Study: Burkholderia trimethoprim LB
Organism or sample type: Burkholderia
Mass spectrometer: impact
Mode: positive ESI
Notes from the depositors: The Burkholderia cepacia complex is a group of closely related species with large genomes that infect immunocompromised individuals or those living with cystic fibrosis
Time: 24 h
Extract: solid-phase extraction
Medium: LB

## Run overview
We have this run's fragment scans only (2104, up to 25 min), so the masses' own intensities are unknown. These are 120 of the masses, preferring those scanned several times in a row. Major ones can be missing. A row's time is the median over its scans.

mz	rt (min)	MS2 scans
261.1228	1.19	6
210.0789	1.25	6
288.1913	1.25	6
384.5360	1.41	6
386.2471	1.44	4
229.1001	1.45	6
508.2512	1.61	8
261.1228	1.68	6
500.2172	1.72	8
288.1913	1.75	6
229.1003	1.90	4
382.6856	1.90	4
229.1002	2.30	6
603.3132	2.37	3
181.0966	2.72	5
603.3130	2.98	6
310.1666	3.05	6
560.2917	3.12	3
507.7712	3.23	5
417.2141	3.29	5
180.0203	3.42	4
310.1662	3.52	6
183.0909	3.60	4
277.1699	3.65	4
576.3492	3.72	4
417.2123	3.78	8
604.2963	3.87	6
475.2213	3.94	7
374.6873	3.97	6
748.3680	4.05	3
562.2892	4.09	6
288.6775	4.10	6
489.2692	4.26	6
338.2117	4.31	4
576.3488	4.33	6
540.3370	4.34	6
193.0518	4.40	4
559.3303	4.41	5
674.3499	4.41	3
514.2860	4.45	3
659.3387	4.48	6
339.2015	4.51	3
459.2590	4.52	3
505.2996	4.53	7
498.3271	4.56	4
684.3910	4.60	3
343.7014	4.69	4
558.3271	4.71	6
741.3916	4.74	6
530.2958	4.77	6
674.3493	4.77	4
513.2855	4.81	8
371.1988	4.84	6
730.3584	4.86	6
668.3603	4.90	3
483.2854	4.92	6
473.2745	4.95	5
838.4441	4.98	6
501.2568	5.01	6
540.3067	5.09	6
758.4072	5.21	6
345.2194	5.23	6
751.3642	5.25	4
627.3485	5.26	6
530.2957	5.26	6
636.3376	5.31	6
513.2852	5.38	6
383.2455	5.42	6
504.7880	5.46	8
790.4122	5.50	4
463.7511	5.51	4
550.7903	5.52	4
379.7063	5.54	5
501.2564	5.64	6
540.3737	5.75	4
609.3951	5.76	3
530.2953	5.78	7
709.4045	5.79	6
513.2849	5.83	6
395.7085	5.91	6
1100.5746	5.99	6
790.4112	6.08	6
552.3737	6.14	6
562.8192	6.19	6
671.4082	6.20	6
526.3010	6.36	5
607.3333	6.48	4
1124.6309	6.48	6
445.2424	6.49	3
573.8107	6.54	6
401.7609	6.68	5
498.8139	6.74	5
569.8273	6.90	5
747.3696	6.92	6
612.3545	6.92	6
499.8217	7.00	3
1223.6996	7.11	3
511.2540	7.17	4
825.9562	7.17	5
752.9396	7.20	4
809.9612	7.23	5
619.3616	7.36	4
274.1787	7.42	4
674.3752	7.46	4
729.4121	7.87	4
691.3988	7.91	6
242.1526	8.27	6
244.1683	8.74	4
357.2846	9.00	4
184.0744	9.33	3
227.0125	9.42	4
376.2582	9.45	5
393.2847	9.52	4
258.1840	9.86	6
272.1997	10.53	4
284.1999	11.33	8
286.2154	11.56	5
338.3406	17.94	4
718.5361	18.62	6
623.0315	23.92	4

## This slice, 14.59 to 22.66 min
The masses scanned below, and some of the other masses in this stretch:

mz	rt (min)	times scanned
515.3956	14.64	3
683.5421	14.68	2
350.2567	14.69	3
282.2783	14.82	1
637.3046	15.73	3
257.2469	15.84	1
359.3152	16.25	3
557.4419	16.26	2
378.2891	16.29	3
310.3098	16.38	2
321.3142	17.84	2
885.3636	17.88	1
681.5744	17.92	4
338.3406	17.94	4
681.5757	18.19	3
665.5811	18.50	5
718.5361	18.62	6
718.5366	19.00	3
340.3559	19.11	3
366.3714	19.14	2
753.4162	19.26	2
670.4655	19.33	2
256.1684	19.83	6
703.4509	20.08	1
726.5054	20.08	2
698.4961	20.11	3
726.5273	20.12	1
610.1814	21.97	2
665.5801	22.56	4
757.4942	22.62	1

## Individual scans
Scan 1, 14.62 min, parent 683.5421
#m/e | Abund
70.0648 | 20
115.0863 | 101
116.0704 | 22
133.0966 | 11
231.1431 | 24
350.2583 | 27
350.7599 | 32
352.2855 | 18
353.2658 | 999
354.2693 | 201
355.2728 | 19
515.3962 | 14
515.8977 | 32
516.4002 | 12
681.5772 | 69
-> The ion is C38H76NaO8+. (p = 0.91)

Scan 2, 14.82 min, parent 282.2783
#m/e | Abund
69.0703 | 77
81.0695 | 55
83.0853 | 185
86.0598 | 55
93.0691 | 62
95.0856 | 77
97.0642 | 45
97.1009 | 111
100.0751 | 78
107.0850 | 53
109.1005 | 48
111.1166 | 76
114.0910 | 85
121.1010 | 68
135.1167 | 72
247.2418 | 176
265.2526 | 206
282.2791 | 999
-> Neutral losses: H3N (ammonia) to 265.2526. C18H35NO, seen as [M+H]+: FA 18:1 amide. Compound class: fatty acid amide.

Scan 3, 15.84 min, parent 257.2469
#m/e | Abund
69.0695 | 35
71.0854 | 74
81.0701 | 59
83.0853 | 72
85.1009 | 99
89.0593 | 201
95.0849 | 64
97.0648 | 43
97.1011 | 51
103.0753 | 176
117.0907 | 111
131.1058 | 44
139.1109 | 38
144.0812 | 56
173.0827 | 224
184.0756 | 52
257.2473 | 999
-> Assigned ions: 117.0907 C6H13O2+, 103.0753 C5H11O2+, 85.1009 C6H13+. The ion is C16H33O2+. (p = 1.00) Class: Fatty Acyls.

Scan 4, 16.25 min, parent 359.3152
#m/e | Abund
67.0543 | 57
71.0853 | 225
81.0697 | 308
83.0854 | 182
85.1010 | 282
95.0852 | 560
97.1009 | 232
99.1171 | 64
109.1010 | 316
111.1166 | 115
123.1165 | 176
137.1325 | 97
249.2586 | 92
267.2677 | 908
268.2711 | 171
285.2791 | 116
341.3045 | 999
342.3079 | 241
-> Fragments: 341.3045 C21H41O3+, 267.2677 C18H35O+. C21H42O4, seen as [M+H]+: MG 18:0. Branching and the place of the chain on the backbone are not determined. Class: monoacylglycerol.

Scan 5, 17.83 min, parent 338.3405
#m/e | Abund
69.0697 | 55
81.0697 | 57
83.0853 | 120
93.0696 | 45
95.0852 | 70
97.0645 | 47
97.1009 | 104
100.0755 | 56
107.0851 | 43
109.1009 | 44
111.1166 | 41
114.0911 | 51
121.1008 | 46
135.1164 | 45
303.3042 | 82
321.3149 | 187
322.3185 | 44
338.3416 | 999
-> The precursor loses H3N (ammonia) to 321.3149. C22H43NO, seen as [M+H]+: FA 22:1 amide. Class: fatty acid amide.

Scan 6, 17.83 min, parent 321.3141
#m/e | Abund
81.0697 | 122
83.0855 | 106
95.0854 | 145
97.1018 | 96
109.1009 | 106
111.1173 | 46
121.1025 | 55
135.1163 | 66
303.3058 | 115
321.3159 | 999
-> Assigned ions: 135.1163 C10H15+, 109.1009 C8H13+, 97.1018 C7H13+, 95.0854 C7H11+, 83.0855 C6H11+, 81.0697 C6H9+. Likely formula C22H42O2 ([M+H-H2O]+, ion C22H41O+). (p = 0.86) Class: Fatty Acyls.

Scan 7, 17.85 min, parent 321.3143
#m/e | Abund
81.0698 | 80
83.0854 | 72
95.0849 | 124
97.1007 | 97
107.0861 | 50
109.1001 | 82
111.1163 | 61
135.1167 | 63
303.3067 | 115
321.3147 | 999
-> Peaks explained: 109.1001 C8H13+, 97.1007 C7H13+, 95.0849 C7H11+. Probably FA 22:1, C22H42O2, as [M+H-H2O]+. (p = 0.87)

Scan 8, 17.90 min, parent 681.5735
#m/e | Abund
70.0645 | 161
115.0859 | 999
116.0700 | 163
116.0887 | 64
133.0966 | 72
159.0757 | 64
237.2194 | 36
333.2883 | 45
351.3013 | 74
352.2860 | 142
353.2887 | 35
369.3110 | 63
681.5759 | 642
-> Assigned ions: 133.0966 C5H13N2O2+, 116.0700 C5H10NO2+, 115.0859 C5H11N2O+, 70.0645 C4H8N+. Tentatively CCCCCCCCCCCCCC(CC(=O)NC(CCCN)C(=O)O)OC(=O)CC(O)CCCCCCCC1CC1CCCCCC or a related isomer (C40H76N2O6, [M+H]+). (p = 0.53) Class: Carboxylic acids and derivatives.

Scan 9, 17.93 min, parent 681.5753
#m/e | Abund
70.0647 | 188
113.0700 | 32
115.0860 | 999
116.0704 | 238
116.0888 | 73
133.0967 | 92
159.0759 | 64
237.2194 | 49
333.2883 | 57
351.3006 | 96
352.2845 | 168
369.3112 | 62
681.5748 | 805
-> Fragments: 352.2845 C21H38NO3+, 351.3006 C21H39N2O2+, 133.0967 C5H13N2O2+, 116.0704 C5H10NO2+, 115.0860 C5H11N2O+, 70.0647 C4H8N+. Tentatively CCCCCCCCCCCCCC(CC(=O)NC(CCCN)C(=O)O)OC(=O)CC(O)CCCCCCCC1CC1CCCCCC or a related isomer (C40H76N2O6, [M+H]+). (p = 0.53) Class: Carboxylic acids and derivatives.

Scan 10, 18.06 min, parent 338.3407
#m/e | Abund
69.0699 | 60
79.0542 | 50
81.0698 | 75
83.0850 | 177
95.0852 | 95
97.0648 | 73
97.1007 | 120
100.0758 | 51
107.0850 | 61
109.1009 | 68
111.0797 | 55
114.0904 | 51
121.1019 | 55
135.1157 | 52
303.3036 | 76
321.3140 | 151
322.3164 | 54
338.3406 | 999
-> Precursor loses NH3 to 321.3140, H2O + NH3 to 303.3036. Assigned ions: 321.3140 C22H41O+, 97.1007 C7H13+, 83.0850 C6H11+. Likely formula C22H43NO ([M+H]+, ion C22H44NO+). (p = 0.95) Class: Fatty Acyls.

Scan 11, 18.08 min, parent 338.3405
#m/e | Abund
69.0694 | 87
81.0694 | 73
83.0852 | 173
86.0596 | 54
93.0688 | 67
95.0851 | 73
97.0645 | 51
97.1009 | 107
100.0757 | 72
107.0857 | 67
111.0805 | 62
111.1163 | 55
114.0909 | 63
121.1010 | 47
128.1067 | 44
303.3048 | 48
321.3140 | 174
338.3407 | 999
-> Precursor loses NH3 to 321.3140, H2O + NH3 to 303.3048. Fragments: 321.3140 C22H41O+, 97.1009 C7H13+, 95.0851 C7H11+, 83.0852 C6H11+, 81.0694 C6H9+, 69.0694 C5H9+. Tentatively the lipid FA 22:1 amide (C22H43NO, [M+H]+). (p = 0.55)

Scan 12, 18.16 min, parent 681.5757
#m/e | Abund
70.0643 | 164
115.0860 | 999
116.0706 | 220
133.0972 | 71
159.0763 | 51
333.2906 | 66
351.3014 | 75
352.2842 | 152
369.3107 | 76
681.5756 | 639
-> Assigned ions: 369.3107 C21H41N2O3+, 352.2842 C21H38NO3+, 133.0972 C5H13N2O2+, 116.0706 C5H10NO2+, 115.0860 C5H11N2O+, 70.0643 C4H8N+. Tentatively CCCCCCCCCCCCCC(CC(=O)NC(CCCN)C(=O)O)OC(=O)CC(O)CCCCCCCC1CC1CCCCCC or a related isomer (C40H76N2O6, [M+H]+). (p = 0.53) Class: Carboxylic acids and derivatives.

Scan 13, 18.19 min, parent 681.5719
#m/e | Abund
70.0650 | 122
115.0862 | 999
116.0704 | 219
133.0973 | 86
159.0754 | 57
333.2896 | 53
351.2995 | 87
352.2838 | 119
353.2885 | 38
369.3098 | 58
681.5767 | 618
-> Fragment formulas: 116.0704 C5H10NO2+, 115.0862 C5H11N2O+. Tentatively CCCCCCCCCCCCCC(CC(=O)NC(CCCN)C(=O)O)OC(=O)CC(O)CCCCCCCC1CC1CCCCCC or a related isomer (C40H76N2O6, [M+H]+). (p = 0.53) Class: Carboxylic acids and derivatives.

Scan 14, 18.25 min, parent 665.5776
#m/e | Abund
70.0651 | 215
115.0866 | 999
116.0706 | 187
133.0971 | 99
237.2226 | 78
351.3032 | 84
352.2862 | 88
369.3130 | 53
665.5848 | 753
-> Small ions: 133.0971 C5H13N2O2+, 116.0706 C5H10NO2+, 115.0866 C5H11N2O+, 70.0651 C4H8N+. Possible markers: 70.0651 (proline immonium). Formula candidates: C40H77N2O5+ 0.11. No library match.

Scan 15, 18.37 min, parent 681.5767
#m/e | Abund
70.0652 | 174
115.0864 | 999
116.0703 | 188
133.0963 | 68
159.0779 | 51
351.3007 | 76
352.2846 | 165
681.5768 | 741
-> Fragments: 116.0703 C5H10NO2+, 115.0864 C5H11N2O+. Tentatively CCCCCCCCCCCCCC(CC(=O)NC(CCCN)C(=O)O)OC(=O)CC(O)CCCCCCCC1CC1CCCCCC or a related isomer (C40H76N2O6, [M+H]+). (p = 0.53) Class: Carboxylic acids and derivatives.

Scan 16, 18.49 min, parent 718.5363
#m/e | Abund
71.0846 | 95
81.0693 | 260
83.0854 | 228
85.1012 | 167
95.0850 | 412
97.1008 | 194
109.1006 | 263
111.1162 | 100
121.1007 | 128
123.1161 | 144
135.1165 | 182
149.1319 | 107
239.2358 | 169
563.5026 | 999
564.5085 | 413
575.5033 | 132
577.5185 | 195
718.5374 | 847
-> Precursor loses C2H8NO4P to 577.5185. Fragment formulas: 563.5026 C36H67O4+, 95.0850 C7H11+. Probably PE 34:1, C39H76NO8P, as [M+H]+. (p = 0.82)

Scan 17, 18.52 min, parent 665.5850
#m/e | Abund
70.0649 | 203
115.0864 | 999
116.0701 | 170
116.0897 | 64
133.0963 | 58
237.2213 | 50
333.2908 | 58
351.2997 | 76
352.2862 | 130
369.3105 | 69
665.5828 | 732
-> Small ions: 133.0963 C5H13N2O2+, 116.0701 C5H10NO2+, 115.0864 C5H11N2O+, 70.0649 C4H8N+. Possible markers: 70.0649 (proline immonium). No formula scored well. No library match.

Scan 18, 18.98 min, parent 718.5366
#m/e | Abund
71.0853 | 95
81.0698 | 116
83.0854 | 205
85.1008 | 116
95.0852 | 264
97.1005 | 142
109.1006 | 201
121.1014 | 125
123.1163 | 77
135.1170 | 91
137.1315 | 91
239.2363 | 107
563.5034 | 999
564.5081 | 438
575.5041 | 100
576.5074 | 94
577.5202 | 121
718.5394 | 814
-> Precursor loses C2H8NO4P to 577.5202. Probably PE 34:1, C39H76NO8P, as [M+H]+. (p = 0.81)

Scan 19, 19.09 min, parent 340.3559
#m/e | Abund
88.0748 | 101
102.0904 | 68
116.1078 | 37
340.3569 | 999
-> Peaks explained: 102.0904 C5H12NO+, 88.0748 C4H10NO+. Tentatively Docosanamide, CCCCCCCCCCCCCCCCCCCCCC(N)=O or a related isomer (C22H45NO, [M+H]+). (p = 0.69) Class: Fatty Acyls.

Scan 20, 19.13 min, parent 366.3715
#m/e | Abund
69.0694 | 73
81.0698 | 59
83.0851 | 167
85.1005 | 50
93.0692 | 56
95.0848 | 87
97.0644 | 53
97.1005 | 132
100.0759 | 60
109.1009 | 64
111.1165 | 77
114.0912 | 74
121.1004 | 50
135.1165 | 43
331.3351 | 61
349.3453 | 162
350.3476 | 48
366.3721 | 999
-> Precursor loses NH3 to 349.3453, H2O + NH3 to 331.3351. Assigned product ions: 349.3453 C24H45O+, 83.0851 C6H11+. Likely formula C24H47NO ([M+H]+, ion C24H48NO+). (p = 0.91) Class: Fatty Acyls.

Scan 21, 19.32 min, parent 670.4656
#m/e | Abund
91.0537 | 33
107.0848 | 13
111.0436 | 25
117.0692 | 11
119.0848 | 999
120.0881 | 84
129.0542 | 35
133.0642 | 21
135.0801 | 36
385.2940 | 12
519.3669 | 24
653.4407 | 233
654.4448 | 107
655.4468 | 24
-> Fragments: 653.4407 C40H61O7+, 119.0848 C9H11+. Ion formula probably C40H64NO7+. (p = 0.77)

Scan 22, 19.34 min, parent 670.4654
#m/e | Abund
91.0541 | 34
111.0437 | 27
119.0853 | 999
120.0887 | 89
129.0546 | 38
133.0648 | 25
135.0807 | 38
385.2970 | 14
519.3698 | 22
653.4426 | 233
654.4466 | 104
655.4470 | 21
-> Ion formula probably C40H64NO7+. (p = 0.77)

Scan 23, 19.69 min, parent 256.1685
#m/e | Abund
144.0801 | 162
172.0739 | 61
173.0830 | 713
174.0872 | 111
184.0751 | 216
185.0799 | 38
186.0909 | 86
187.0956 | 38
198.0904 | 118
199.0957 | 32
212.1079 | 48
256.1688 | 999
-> Formula candidates: C17H22NO+ 0.92. Top candidate: [M+H]+ of C17H21NO. Assuming C17H22NO+: fragment formulas: 198.0904 C13H12NO+, 186.0909 C12H12NO+, 184.0751 C12H10NO+, 144.0801 C10H10N+. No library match.

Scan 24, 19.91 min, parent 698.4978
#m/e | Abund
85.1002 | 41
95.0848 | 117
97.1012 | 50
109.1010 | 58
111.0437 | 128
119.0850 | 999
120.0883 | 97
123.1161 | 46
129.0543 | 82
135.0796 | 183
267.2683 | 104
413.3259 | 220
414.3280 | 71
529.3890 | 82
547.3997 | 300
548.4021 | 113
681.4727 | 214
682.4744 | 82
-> Precursor loses NH3 to 681.4727. Assigned product ions: 681.4727 C42H65O7+, 413.3259 C24H45O5+, 119.0850 C9H11+. Ion formula probably C42H68NO7+. (p = 0.64)

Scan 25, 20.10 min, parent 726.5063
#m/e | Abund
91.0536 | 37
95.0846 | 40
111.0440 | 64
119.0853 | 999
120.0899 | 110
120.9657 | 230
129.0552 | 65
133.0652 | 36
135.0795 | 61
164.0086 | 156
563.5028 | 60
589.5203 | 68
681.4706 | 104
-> Small ions: 119.0853 C9H11+, 111.0440 C6H7O2+. No formula scored well. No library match.

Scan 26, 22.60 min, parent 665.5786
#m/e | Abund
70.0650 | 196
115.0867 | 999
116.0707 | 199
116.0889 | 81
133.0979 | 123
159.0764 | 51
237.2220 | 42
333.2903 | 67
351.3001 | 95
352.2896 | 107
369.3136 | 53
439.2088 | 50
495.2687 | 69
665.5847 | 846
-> Small ions: 159.0764 C6H11N2O3+, 116.0707 C5H10NO2+, 115.0867 C5H11N2O+, 70.0650 C4H8N+. Possible markers: 70.0650 (proline immonium). No formula scored well. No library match.

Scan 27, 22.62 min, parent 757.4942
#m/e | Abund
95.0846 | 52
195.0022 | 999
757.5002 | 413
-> Assigned product ions: 195.0022 C3H9NaO6P+, 95.0846 C7H11+. Likely formula C39H75O10P ([M+Na]+, ion C39H75NaO10P+). (p = 0.90) Class: Glycerophospholipids.

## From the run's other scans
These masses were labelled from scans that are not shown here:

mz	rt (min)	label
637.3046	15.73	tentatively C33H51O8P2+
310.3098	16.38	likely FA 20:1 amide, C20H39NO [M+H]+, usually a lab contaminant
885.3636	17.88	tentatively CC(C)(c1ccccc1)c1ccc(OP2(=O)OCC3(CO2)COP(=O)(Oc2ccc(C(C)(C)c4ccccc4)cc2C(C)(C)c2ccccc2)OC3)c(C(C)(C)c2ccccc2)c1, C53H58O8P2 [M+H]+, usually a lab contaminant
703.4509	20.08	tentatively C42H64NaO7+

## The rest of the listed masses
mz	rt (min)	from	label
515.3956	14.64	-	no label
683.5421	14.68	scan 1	C38H76NaO8+
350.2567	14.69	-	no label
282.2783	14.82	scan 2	putatively FA 18:1 amide, C18H35NO [M+H]+, usually a lab contaminant
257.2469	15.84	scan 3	C16H33O2+
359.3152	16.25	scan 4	putatively MG 18:0, C21H42O4 [M+H]+
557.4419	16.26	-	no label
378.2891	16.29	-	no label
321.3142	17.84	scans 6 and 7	likely FA 22:1, C22H42O2 [M+H-H2O]+
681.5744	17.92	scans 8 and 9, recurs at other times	tentatively CCCCCCCCCCCCCC(CC(=O)NC(CCCN)C(=O)O)OC(=O)CC(O)CCCCCCCC1CC1CCCCCC or an isomer, C40H76N2O6 [M+H]+ (perhaps background, or a peak's tail)
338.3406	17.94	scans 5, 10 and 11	putatively FA 22:1 amide, C22H43NO [M+H]+, usually a lab contaminant
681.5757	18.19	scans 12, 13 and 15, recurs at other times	tentatively CCCCCCCCCCCCCC(CC(=O)NC(CCCN)C(=O)O)OC(=O)CC(O)CCCCCCCC1CC1CCCCCC or an isomer, C40H76N2O6 [M+H]+ (perhaps background, or a peak's tail)
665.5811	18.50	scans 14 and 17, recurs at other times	no label (perhaps background, or a peak's tail)
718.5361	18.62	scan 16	likely PE 34:1, C39H76NO8P [M+H]+
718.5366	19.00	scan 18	likely PE 34:1, C39H76NO8P [M+H]+
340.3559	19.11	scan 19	tentatively Docosanamide or an isomer, C22H45NO [M+H]+, usually a lab contaminant
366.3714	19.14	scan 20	probably C24H47NO [M+H]+
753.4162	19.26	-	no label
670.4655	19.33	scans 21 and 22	tentatively C40H64NO7+
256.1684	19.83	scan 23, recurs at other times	no label (perhaps background, or a peak's tail)
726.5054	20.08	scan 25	no label
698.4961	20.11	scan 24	tentatively C42H68NO7+
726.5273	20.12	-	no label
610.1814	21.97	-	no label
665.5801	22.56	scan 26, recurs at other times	no label (perhaps background, or a peak's tail)
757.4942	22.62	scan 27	probably C39H75O10P [M+Na]+